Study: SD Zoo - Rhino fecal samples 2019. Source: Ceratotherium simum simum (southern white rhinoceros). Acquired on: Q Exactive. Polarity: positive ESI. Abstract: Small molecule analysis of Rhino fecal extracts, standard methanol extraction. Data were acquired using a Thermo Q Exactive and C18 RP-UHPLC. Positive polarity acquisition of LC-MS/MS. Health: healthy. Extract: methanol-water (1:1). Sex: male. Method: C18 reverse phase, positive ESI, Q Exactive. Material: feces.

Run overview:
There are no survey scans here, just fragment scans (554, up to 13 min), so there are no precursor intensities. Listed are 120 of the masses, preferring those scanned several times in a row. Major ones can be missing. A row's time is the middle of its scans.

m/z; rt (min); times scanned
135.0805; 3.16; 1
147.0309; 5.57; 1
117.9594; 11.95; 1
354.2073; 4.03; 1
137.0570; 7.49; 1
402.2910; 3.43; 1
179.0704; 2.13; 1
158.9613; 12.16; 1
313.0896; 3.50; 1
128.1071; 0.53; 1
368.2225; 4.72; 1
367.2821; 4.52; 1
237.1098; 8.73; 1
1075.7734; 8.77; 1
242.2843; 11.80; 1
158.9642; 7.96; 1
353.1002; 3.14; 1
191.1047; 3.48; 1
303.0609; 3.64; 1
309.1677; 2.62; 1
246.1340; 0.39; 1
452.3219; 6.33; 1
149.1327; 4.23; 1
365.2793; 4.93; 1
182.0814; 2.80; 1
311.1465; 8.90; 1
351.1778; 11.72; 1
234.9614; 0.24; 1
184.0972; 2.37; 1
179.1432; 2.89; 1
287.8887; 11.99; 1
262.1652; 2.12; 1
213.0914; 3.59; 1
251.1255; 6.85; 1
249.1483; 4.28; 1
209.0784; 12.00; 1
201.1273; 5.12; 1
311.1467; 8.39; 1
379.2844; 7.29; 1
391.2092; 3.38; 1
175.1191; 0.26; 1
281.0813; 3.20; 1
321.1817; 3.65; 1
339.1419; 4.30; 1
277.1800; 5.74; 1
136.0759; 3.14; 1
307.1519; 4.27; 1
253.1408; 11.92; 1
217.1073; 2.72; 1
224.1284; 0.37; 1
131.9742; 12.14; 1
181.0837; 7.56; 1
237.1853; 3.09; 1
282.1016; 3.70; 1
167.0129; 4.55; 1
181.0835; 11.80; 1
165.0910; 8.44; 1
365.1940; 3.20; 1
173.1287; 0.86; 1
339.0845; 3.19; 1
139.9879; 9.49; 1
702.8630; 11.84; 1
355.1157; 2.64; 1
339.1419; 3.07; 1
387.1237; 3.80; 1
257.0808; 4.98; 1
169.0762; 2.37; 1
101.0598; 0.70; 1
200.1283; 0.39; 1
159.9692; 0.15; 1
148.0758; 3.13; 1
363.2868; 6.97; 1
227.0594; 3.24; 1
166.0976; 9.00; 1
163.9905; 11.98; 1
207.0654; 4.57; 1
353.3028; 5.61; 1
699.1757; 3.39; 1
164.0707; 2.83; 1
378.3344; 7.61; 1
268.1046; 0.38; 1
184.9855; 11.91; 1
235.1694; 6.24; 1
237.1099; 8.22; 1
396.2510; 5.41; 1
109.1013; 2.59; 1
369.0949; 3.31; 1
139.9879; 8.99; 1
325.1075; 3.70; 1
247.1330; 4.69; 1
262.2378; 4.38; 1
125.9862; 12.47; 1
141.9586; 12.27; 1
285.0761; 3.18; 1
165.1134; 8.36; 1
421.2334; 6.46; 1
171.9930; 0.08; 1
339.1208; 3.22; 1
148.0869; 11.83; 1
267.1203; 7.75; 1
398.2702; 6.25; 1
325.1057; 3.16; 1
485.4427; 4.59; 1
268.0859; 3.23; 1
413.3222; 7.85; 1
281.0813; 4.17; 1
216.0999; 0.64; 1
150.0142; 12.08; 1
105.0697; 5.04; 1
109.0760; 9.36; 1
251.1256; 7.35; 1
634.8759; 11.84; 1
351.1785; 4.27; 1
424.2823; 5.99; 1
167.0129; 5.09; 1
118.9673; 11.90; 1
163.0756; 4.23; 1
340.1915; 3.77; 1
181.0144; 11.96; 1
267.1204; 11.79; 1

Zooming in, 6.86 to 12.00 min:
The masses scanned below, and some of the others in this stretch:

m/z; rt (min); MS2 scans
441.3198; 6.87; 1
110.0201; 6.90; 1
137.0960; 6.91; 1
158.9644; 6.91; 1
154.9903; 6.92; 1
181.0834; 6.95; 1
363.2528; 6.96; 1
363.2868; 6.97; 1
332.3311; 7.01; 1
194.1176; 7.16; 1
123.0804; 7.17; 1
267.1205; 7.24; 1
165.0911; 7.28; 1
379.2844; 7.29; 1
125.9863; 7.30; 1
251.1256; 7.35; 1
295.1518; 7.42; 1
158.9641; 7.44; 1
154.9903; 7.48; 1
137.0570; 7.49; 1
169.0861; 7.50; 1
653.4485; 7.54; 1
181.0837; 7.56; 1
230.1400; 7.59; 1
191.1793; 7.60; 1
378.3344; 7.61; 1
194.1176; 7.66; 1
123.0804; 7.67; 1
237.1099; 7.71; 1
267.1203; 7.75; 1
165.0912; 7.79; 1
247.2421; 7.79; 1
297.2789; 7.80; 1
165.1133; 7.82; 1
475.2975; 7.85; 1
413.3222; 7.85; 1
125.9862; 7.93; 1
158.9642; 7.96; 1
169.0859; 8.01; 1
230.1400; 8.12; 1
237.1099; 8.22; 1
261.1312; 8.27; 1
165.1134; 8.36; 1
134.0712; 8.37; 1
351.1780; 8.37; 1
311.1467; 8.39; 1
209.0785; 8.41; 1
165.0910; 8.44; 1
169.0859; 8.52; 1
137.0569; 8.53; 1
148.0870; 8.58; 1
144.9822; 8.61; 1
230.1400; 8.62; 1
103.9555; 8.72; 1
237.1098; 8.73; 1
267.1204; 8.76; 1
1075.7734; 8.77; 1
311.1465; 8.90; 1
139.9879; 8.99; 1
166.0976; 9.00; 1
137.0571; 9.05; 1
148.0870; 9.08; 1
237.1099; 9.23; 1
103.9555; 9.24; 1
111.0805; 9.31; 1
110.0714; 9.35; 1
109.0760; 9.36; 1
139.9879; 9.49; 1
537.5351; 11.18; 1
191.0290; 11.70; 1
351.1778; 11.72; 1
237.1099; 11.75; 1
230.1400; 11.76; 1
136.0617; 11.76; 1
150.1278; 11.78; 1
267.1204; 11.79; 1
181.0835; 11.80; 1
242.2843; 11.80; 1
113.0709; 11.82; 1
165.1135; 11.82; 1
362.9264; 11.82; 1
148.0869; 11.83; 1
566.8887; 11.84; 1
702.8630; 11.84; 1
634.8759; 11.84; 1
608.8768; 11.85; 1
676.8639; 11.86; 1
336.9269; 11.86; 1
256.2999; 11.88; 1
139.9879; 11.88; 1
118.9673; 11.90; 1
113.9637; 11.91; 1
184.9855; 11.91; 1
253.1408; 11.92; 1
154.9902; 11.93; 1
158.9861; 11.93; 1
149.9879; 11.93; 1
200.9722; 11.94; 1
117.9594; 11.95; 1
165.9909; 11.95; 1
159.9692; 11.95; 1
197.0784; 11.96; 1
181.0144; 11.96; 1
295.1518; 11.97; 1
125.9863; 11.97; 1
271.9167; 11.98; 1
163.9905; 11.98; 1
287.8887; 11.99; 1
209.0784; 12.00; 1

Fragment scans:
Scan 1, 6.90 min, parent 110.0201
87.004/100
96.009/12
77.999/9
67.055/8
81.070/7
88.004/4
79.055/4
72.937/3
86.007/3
Unknown.

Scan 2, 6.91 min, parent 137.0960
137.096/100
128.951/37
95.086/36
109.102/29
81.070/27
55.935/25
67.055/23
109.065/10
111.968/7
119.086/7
Ion formula C9H13O+; adduct and structure open. Estimated probability 1.00.
Assigned peaks:
- 67.055 C5H7+ (loss of C4H6O)
- 81.070 C6H9+ (loss of C3H4O)
- 95.086 C7H11+ (loss of C2H2O)
- 109.065 C7H9O+ (loss of C2H4)
- 109.102 C8H13+ (loss of CO)
- 119.086 C9H11+ (loss of H2O)
- 137.096 C9H13O+ precursor

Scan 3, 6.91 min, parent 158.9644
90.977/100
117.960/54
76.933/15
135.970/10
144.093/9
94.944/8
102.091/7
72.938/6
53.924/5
Likely salt cluster ion. Estimated probability 0.80.

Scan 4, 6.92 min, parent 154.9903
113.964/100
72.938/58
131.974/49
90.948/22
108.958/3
Likely inorganic or metal-containing ion. Estimated probability 0.80.

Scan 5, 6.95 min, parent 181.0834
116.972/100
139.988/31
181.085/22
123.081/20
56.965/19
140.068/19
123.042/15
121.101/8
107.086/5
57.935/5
Best ion formula, uncertain: C8H14NaO3+. The call may need more than this one scan. Much of the strong signal is not assigned to this ion.

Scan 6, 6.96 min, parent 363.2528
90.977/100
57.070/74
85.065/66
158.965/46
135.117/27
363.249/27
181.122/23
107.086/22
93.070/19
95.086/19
Best ion formula, uncertain: C22H35O4+. Estimated probability 0.87.
Assigned peaks:
- 57.070 C4H9+
- 85.065 C5H9O+
- 93.070 C7H9+
- 95.086 C7H11+
- 107.086 C8H11+
- 135.117 C10H15+
- 181.122 C11H17O2+
- 363.249 C22H35O4+ precursor

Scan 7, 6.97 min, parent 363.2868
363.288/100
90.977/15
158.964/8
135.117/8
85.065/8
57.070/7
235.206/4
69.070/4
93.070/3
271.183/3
Best ion formula, uncertain: C21H40NaO3+. Another ion of the same compound would help confirm this. Estimated probability 0.58.
Assigned peaks:
- 57.070 C4H9+
- 69.070 C5H9+
- 85.065 C5H9O+
- 93.070 C7H9+
- 135.117 C10H15+
- 235.206 C16H27O+
- 363.288 C21H40NaO3+ precursor

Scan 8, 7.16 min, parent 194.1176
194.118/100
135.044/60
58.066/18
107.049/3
Tentatively (4-carboxyphenyl)methyl-trimethylazanium, C[N+](C)(C)Cc1ccc(C(=O)O)cc1 (C11H16NO2, [M]+). Estimated probability 0.58.
Assigned peaks:
- 58.066 C3H8N+
- 107.049 C7H7O+ (loss of C4H9NO)
- 135.044 C8H7O2+ (loss of C3H9N)
- 194.118 C11H16NO2+ precursor
Candidates for C11H16NO2 [M]+, with the chance of each:
- (4-carboxyphenyl)methyl-trimethylazanium, C[N+](C)(C)Cc1ccc(C(=O)O)cc1 (58%)
- (3-carboxyphenyl)methyl-trimethylazanium, C[N+](C)(C)Cc1cccc(C(=O)O)c1 (6%)
- other (36%)

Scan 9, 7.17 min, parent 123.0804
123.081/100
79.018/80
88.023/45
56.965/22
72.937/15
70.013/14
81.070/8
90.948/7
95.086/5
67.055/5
C8H11O+; most likely C8H10O as [M+H]+. No structure assigned.

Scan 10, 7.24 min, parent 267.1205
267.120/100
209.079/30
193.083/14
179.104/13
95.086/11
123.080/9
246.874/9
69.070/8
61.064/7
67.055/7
Best ion formula, uncertain: C12H20NaO5+. Estimated probability 0.74.
Assigned peaks:
- 61.064 C3H9O+
- 67.055 C5H7+
- 69.070 C5H9+
- 95.086 C7H11+
- 123.080 C8H11O+
- 179.104 C9H16NaO2+ (loss of C3H4O3)
- 193.083 C9H14NaO3+ (loss of C3H6O2)
- 209.079 C9H14NaO4+ (loss of C3H6O)
- 267.120 C12H20NaO5+ precursor

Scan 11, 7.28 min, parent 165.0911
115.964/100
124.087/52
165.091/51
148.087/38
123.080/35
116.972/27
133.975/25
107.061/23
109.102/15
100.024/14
C10H13O2+; most likely C10H12O2 as [M+H]+. No structure assigned.

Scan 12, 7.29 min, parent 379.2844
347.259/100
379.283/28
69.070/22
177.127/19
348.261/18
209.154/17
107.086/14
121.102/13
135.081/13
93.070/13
C23H39O4+; most likely C23H38O4 as [M+H]+. No structure assigned. Estimated probability 0.78.
Assigned peaks:
- 69.070 C5H9+
- 93.070 C7H9+
- 107.086 C8H11+
- 121.102 C9H13+
- 135.081 C9H11O+
- 177.127 C12H17O+
- 209.154 C13H21O2+
- 347.259 C22H35O3+ (loss of CH4O)
- 379.283 C23H39O4+ precursor

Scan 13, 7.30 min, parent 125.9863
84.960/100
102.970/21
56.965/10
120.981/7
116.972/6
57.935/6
Probably not a sample metabolite as such: calcium adduct ion, CaC3H4NO2+. Estimated probability 0.65.

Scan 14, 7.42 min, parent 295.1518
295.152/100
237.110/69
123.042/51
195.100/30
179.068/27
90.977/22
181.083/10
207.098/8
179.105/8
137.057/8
C14H24NaO5+; most likely C14H24O5 as [M+Na]+. No structure assigned. Estimated probability 0.81.
Assigned peaks:
- 123.042 C5H8NaO2+
- 137.057 C6H10NaO2+
- 179.068 C8H12NaO3+
- 179.105 C9H16NaO2+
- 181.083 C8H14NaO3+
- 195.100 C9H16NaO3+
- 207.098 C10H16NaO3+ (loss of C4H8O2)
- 237.110 C11H18NaO4+ (loss of C3H6O)
- 295.152 C14H24NaO5+ precursor
Candidates for C14H24O5 [M+Na]+, with the chance of each:
- CC(CC1COC(C)(C)O1)C1OC(C)(C)OC1C=O (10%)
- CC=CC1OC(C)(C)OC1C(O)C1COC(C)(C)O1 (5%)
- other (85%)

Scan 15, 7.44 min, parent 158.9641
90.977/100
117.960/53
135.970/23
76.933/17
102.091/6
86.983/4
Likely salt cluster ion. Estimated probability 0.80.

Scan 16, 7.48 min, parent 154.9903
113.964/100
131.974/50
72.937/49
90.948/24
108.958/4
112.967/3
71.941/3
Likely inorganic or metal-containing ion. Estimated probability 0.80.

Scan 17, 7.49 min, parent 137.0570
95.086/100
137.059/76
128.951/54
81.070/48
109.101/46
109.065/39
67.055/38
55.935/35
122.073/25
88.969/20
Best ion formula, uncertain: C6H10NaO2+. Possibly formed in the source.

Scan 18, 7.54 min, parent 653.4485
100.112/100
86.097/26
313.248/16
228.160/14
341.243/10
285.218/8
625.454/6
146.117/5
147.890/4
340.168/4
Tentatively Sporidesmolide II, CCC(C)C1N=C(O)C(C(C)C)OC(=O)C(CC(C)C)N(C)C(=O)C(C(C)C)N=C(O)C(C(C)C)OC(=O)C(CC(C)C)N=C1O or a related isomer (C34H60N4O8, [M+H]+). Estimated probability 0.61.
Assigned peaks:
- 86.097 C5H12N+
- 100.112 C6H14N+
- 146.117 C7H16NO2+
- 228.160 C12H22NO3+
- 285.218 C15H29N2O3+
- 313.248 C17H33N2O3+
- 341.243 C18H33N2O4+
- 625.454 C33H61N4O7+ (loss of CO)

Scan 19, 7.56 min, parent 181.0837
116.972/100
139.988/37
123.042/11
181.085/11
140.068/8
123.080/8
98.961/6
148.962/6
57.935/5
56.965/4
Best ion formula, uncertain: C8H14NaO3+. The call may need more than this one scan. Much of the strong signal is not assigned to this ion.

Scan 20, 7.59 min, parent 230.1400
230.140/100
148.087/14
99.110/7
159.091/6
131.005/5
Best ion formula, uncertain: C12H16N5+. Estimated probability 0.69.
Assigned peaks:
- 148.087 C8H10N3+ (loss of C4H6N2)
- 159.091 C10H11N2+ (loss of C2H5N3)
- 230.140 C12H16N5+ precursor

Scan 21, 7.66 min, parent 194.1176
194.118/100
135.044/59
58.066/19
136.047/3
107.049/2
Tentatively (4-carboxyphenyl)methyl-trimethylazanium, C[N+](C)(C)Cc1ccc(C(=O)O)cc1 (C11H16NO2, [M]+). Estimated probability 0.58.
Assigned peaks:
- 58.066 C3H8N+
- 135.044 C8H7O2+ (loss of C3H9N)
- 194.118 C11H16NO2+ precursor
Candidates for C11H16NO2 [M]+, with the chance of each:
- (4-carboxyphenyl)methyl-trimethylazanium, C[N+](C)(C)Cc1ccc(C(=O)O)cc1 (58%)
- (3-carboxyphenyl)methyl-trimethylazanium, C[N+](C)(C)Cc1cccc(C(=O)O)c1 (6%)
- other (36%)

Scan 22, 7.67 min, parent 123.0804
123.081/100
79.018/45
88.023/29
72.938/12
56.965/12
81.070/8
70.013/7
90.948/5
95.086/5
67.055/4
C8H11O+; most likely C8H10O as [M+H]+. No structure assigned.

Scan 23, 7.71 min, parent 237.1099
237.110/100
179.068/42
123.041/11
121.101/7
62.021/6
Best ion formula, uncertain: C11H18NaO4+. Estimated probability 0.81.
Assigned peaks:
- 121.101 C9H13+
- 123.041 C5H8NaO2+
- 179.068 C8H12NaO3+ (loss of C3H6O)
- 237.110 C11H18NaO4+ precursor

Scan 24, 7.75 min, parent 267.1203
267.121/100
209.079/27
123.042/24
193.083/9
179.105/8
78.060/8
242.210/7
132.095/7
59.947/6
C12H20NaO5+; most likely C12H20O5 as [M+Na]+. No structure assigned. Estimated probability 0.70.
Assigned peaks:
- 123.042 C5H8NaO2+
- 179.105 C9H16NaO2+ (loss of C3H4O3)
- 193.083 C9H14NaO3+ (loss of C3H6O2)
- 209.079 C9H14NaO4+ (loss of C3H6O)
- 267.121 C12H20NaO5+ precursor

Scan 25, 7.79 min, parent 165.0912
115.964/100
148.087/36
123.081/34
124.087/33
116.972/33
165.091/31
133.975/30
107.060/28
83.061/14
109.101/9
C10H13O2+; most likely C10H12O2 as [M+H]+. No structure assigned. Much of the strong signal is not assigned to this ion.

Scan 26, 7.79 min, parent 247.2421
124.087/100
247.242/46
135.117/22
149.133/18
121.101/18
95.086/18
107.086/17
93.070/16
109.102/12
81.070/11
Ion formula C18H31+; adduct and structure open. Estimated probability 1.00.
Assigned peaks:
- 81.070 C6H9+
- 93.070 C7H9+
- 95.086 C7H11+
- 107.086 C8H11+
- 109.102 C8H13+
- 121.101 C9H13+
- 135.117 C10H15+
- 149.133 C11H17+ (loss of C7H14)
- 247.242 C18H31+ precursor
Candidates, with the chance of each:
- octadeca-7,9,12-trien-6-ol, CCCCCC=CCC=CC=CC(O)CCCCC as [M+H-H2O]+ (16%)
- octadeca-9,12,15-trien-8-ol, CCC=CCC=CCC=CC(O)CCCCCCC as [M+H-H2O]+ (8%)
- octadeca-3,6,9,12-tetraene, CCC=CCC=CCC=CCC=CCCCCC as [M+H]+ (6%)
- other (70%)

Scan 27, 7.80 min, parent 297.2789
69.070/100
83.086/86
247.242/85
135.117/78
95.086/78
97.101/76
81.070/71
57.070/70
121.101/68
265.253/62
Tentatively the lipid FA 18:1 methyl ester (C19H36O2, [M+H]+). Estimated probability 0.65.
Assigned peaks:
- 57.070 C4H9+
- 69.070 C5H9+
- 81.070 C6H9+
- 83.086 C6H11+
- 95.086 C7H11+
- 97.101 C7H13+
- 121.101 C9H13+
- 135.117 C10H15+
- 247.242 C18H31+
- 265.253 C18H33O+ (loss of CH4O)

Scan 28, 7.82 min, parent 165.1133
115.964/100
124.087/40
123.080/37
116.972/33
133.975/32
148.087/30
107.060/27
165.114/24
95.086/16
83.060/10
Best ion formula, uncertain: C8H13N4+.

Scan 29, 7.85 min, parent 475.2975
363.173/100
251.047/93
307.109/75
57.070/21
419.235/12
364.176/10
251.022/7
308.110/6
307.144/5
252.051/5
C28H44O4P+; most likely C28H43O4P as [M+H]+. No structure assigned. Estimated probability 0.90. Likely class: Organic phosphoric acids and derivatives.
Assigned peaks:
- 57.070 C4H9+
- 251.047 C12H12O4P+
- 307.109 C16H20O4P+
- 363.173 C20H28O4P+
- 419.235 C24H36O4P+ (loss of C4H8)

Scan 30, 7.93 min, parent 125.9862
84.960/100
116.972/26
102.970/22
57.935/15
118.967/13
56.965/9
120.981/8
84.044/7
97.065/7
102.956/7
Likely inorganic or metal-containing ion. Estimated probability 0.80.

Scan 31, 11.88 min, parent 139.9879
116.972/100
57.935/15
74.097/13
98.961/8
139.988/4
Likely inorganic or metal-containing ion. This scan alone may not settle the call. Estimated probability 0.78.

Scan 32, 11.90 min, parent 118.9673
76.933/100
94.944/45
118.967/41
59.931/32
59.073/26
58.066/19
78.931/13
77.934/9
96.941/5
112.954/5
Likely inorganic or metal-containing ion. Estimated probability 0.80.

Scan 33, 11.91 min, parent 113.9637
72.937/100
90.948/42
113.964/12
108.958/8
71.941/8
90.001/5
Probably not a sample metabolite as such: iron adduct ion, FeC2H4NO+. Estimated probability 0.97.

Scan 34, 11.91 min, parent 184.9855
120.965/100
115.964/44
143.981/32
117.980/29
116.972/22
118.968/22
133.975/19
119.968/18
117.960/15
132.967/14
Likely inorganic or metal-containing ion. Estimated probability 0.80.

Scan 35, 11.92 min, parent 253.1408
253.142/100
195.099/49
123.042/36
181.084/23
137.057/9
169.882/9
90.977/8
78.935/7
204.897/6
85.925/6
Best ion formula, uncertain: C12H22NaO4+. Estimated probability 0.89.
Assigned peaks:
- 123.042 C5H8NaO2+
- 137.057 C6H10NaO2+
- 181.084 C8H14NaO3+ (loss of C4H8O)
- 195.099 C9H16NaO3+ (loss of C3H6O)
- 253.142 C12H22NaO4+ precursor
Candidates for C12H22O4 [M+Na]+, with the chance of each:
- 9-oxo-9-propan-2-yloxynonanoic acid, CC(C)OC(=O)CCCCCCCC(=O)O (in silico) (9%)
- C=CC1OC(C)(C)OC1(C)CC(OC)OC (4%)
- other (87%)

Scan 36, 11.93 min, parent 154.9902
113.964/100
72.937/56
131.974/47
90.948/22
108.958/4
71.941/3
Likely inorganic or metal-containing ion. Estimated probability 0.80.

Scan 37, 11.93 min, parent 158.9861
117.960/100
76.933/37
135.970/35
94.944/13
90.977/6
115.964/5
Likely inorganic or metal-containing ion. Estimated probability 0.80.

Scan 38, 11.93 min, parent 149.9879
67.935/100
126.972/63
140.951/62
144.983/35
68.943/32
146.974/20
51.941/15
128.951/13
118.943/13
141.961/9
Likely inorganic or metal-containing ion. Estimated probability 0.80.

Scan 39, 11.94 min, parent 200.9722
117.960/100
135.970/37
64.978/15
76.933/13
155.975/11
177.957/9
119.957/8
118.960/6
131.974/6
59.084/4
Likely inorganic or metal-containing ion. Estimated probability 0.80.

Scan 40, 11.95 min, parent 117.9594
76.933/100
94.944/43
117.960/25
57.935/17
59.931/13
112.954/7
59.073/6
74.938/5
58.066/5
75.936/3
Likely inorganic or metal-containing ion. Estimated probability 0.80.

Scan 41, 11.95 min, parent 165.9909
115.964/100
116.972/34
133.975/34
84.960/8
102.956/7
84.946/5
Likely inorganic or metal-containing ion. Estimated probability 0.80.

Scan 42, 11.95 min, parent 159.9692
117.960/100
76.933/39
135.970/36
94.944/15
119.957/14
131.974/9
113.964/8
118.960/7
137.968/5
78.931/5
Likely inorganic or metal-containing ion. Estimated probability 0.80.

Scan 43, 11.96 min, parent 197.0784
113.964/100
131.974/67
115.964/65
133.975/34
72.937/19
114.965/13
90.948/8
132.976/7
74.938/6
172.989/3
Likely inorganic or metal-containing ion. Estimated probability 0.80.

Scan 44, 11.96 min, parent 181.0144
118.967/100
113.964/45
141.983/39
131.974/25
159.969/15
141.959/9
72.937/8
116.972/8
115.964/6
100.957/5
Likely inorganic or metal-containing ion. Estimated probability 0.80.

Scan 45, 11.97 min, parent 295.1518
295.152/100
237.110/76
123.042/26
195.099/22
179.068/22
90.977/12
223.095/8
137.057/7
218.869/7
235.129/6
C14H24NaO5+; most likely C14H24O5 as [M+Na]+. No structure assigned. Estimated probability 0.79.
Assigned peaks:
- 123.042 C5H8NaO2+
- 137.057 C6H10NaO2+
- 179.068 C8H12NaO3+
- 195.099 C9H16NaO3+
- 223.095 C10H16NaO4+ (loss of C4H8O)
- 237.110 C11H18NaO4+ (loss of C3H6O)
- 295.152 C14H24NaO5+ precursor
Candidates for C14H24O5 [M+Na]+, with the chance of each:
- CC(CC1COC(C)(C)O1)C1OC(C)(C)OC1C=O (10%)
- CC=CC1OC(C)(C)OC1C(O)C1COC(C)(C)O1 (5%)
- other (85%)

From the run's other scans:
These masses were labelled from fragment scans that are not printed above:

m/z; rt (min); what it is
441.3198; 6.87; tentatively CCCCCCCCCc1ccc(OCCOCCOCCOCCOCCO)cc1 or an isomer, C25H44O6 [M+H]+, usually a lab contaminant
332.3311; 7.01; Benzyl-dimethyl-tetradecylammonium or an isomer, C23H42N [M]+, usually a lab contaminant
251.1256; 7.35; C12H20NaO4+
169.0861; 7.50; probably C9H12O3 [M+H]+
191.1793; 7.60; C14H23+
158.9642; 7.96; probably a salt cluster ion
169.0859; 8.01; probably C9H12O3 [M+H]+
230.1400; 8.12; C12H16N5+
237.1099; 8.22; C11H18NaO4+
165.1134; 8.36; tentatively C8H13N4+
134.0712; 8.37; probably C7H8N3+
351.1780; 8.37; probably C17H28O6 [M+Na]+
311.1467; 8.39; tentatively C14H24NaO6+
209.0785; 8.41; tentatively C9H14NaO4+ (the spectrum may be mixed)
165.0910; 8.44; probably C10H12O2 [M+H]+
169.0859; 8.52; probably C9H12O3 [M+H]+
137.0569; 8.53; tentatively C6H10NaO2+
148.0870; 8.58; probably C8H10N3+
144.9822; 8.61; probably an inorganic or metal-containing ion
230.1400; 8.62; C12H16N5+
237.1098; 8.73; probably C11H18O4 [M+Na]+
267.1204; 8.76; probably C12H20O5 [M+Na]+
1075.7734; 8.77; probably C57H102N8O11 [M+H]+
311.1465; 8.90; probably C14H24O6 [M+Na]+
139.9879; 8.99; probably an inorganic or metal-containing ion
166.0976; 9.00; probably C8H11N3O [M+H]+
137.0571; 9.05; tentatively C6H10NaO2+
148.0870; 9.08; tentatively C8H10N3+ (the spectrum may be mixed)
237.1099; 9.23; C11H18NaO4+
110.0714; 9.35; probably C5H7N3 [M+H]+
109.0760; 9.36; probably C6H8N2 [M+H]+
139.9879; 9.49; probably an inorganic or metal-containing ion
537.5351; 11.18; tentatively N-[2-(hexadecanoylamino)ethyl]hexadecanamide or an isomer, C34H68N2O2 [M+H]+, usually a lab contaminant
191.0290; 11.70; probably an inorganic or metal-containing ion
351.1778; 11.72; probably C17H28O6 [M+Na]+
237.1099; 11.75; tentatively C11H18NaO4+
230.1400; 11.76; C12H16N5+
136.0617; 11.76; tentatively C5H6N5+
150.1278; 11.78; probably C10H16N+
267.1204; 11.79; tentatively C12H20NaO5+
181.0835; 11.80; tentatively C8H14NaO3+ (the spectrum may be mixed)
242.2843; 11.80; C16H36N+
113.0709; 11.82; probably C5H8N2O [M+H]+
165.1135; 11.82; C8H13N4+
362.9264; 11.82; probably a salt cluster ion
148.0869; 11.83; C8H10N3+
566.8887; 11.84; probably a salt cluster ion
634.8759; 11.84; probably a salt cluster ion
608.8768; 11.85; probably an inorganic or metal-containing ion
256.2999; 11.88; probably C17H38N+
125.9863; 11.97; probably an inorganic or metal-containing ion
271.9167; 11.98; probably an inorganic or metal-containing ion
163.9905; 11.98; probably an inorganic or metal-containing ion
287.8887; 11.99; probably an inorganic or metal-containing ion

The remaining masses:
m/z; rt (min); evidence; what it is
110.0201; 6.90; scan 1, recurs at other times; no label (perhaps background, or a peak's tail)
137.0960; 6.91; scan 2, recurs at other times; C9H13O+ (perhaps background, or a peak's tail)
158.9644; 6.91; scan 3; probably a salt cluster ion
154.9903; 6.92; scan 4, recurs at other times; probably an inorganic or metal-containing ion (perhaps background, or a peak's tail)
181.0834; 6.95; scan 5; tentatively C8H14NaO3+ (the spectrum may be mixed)
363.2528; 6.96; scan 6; tentatively C22H35O4+
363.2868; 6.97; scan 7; tentatively C21H40NaO3+
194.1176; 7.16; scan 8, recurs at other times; tentatively (4-carboxyphenyl)methyl-trimethylazanium, C11H16NO2 [M]+, usually a lab contaminant (perhaps background, or a peak's tail)
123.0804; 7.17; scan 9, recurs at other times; probably C8H10O [M+H]+ (perhaps background, or a peak's tail)
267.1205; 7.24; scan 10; tentatively C12H20NaO5+
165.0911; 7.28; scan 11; probably C10H12O2 [M+H]+
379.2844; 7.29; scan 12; probably C23H38O4 [M+H]+
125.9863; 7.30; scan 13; probably a calcium adduct ion
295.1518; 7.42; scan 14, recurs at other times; probably C14H24O5 [M+Na]+ (perhaps background, or a peak's tail)
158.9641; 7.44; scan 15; probably a salt cluster ion
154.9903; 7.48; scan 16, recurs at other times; probably an inorganic or metal-containing ion (perhaps background, or a peak's tail)
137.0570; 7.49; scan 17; tentatively C6H10NaO2+
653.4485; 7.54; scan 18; tentatively Sporidesmolide II or an isomer, C34H60N4O8 [M+H]+
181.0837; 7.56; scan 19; tentatively C8H14NaO3+ (the spectrum may be mixed)
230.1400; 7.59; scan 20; tentatively C12H16N5+
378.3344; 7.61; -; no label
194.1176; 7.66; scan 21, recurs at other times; tentatively (4-carboxyphenyl)methyl-trimethylazanium, C11H16NO2 [M]+, usually a lab contaminant (perhaps background, or a peak's tail)
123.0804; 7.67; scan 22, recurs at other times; probably C8H10O [M+H]+ (perhaps background, or a peak's tail)
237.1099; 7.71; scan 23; tentatively C11H18NaO4+
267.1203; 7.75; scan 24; probably C12H20O5 [M+Na]+
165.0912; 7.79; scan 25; probably C10H12O2 [M+H]+ (the spectrum may be mixed)
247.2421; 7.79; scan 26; C18H31+
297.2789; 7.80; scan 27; tentatively FA 18:1 methyl ester, C19H36O2 [M+H]+
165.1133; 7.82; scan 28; tentatively C8H13N4+
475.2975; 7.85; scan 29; probably C28H43O4P [M+H]+
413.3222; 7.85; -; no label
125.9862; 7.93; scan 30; probably an inorganic or metal-containing ion
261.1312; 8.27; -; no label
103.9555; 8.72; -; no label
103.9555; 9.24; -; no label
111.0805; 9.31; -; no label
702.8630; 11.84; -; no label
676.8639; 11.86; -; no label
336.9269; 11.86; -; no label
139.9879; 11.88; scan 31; probably an inorganic or metal-containing ion
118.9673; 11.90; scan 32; probably an inorganic or metal-containing ion
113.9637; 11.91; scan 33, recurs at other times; probably an iron adduct ion (perhaps background, or a peak's tail)
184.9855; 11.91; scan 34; probably an inorganic or metal-containing ion
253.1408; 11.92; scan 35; tentatively C12H22NaO4+
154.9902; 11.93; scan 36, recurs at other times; probably an inorganic or metal-containing ion (perhaps background, or a peak's tail)
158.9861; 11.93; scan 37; probably an inorganic or metal-containing ion
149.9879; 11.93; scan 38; probably an inorganic or metal-containing ion
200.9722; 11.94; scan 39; probably an inorganic or metal-containing ion
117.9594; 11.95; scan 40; probably an inorganic or metal-containing ion
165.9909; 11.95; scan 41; probably an inorganic or metal-containing ion
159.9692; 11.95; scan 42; probably an inorganic or metal-containing ion
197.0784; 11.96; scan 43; probably an inorganic or metal-containing ion
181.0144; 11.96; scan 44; probably an inorganic or metal-containing ion
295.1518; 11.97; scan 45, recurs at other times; probably C14H24O5 [M+Na]+ (perhaps background, or a peak's tail)
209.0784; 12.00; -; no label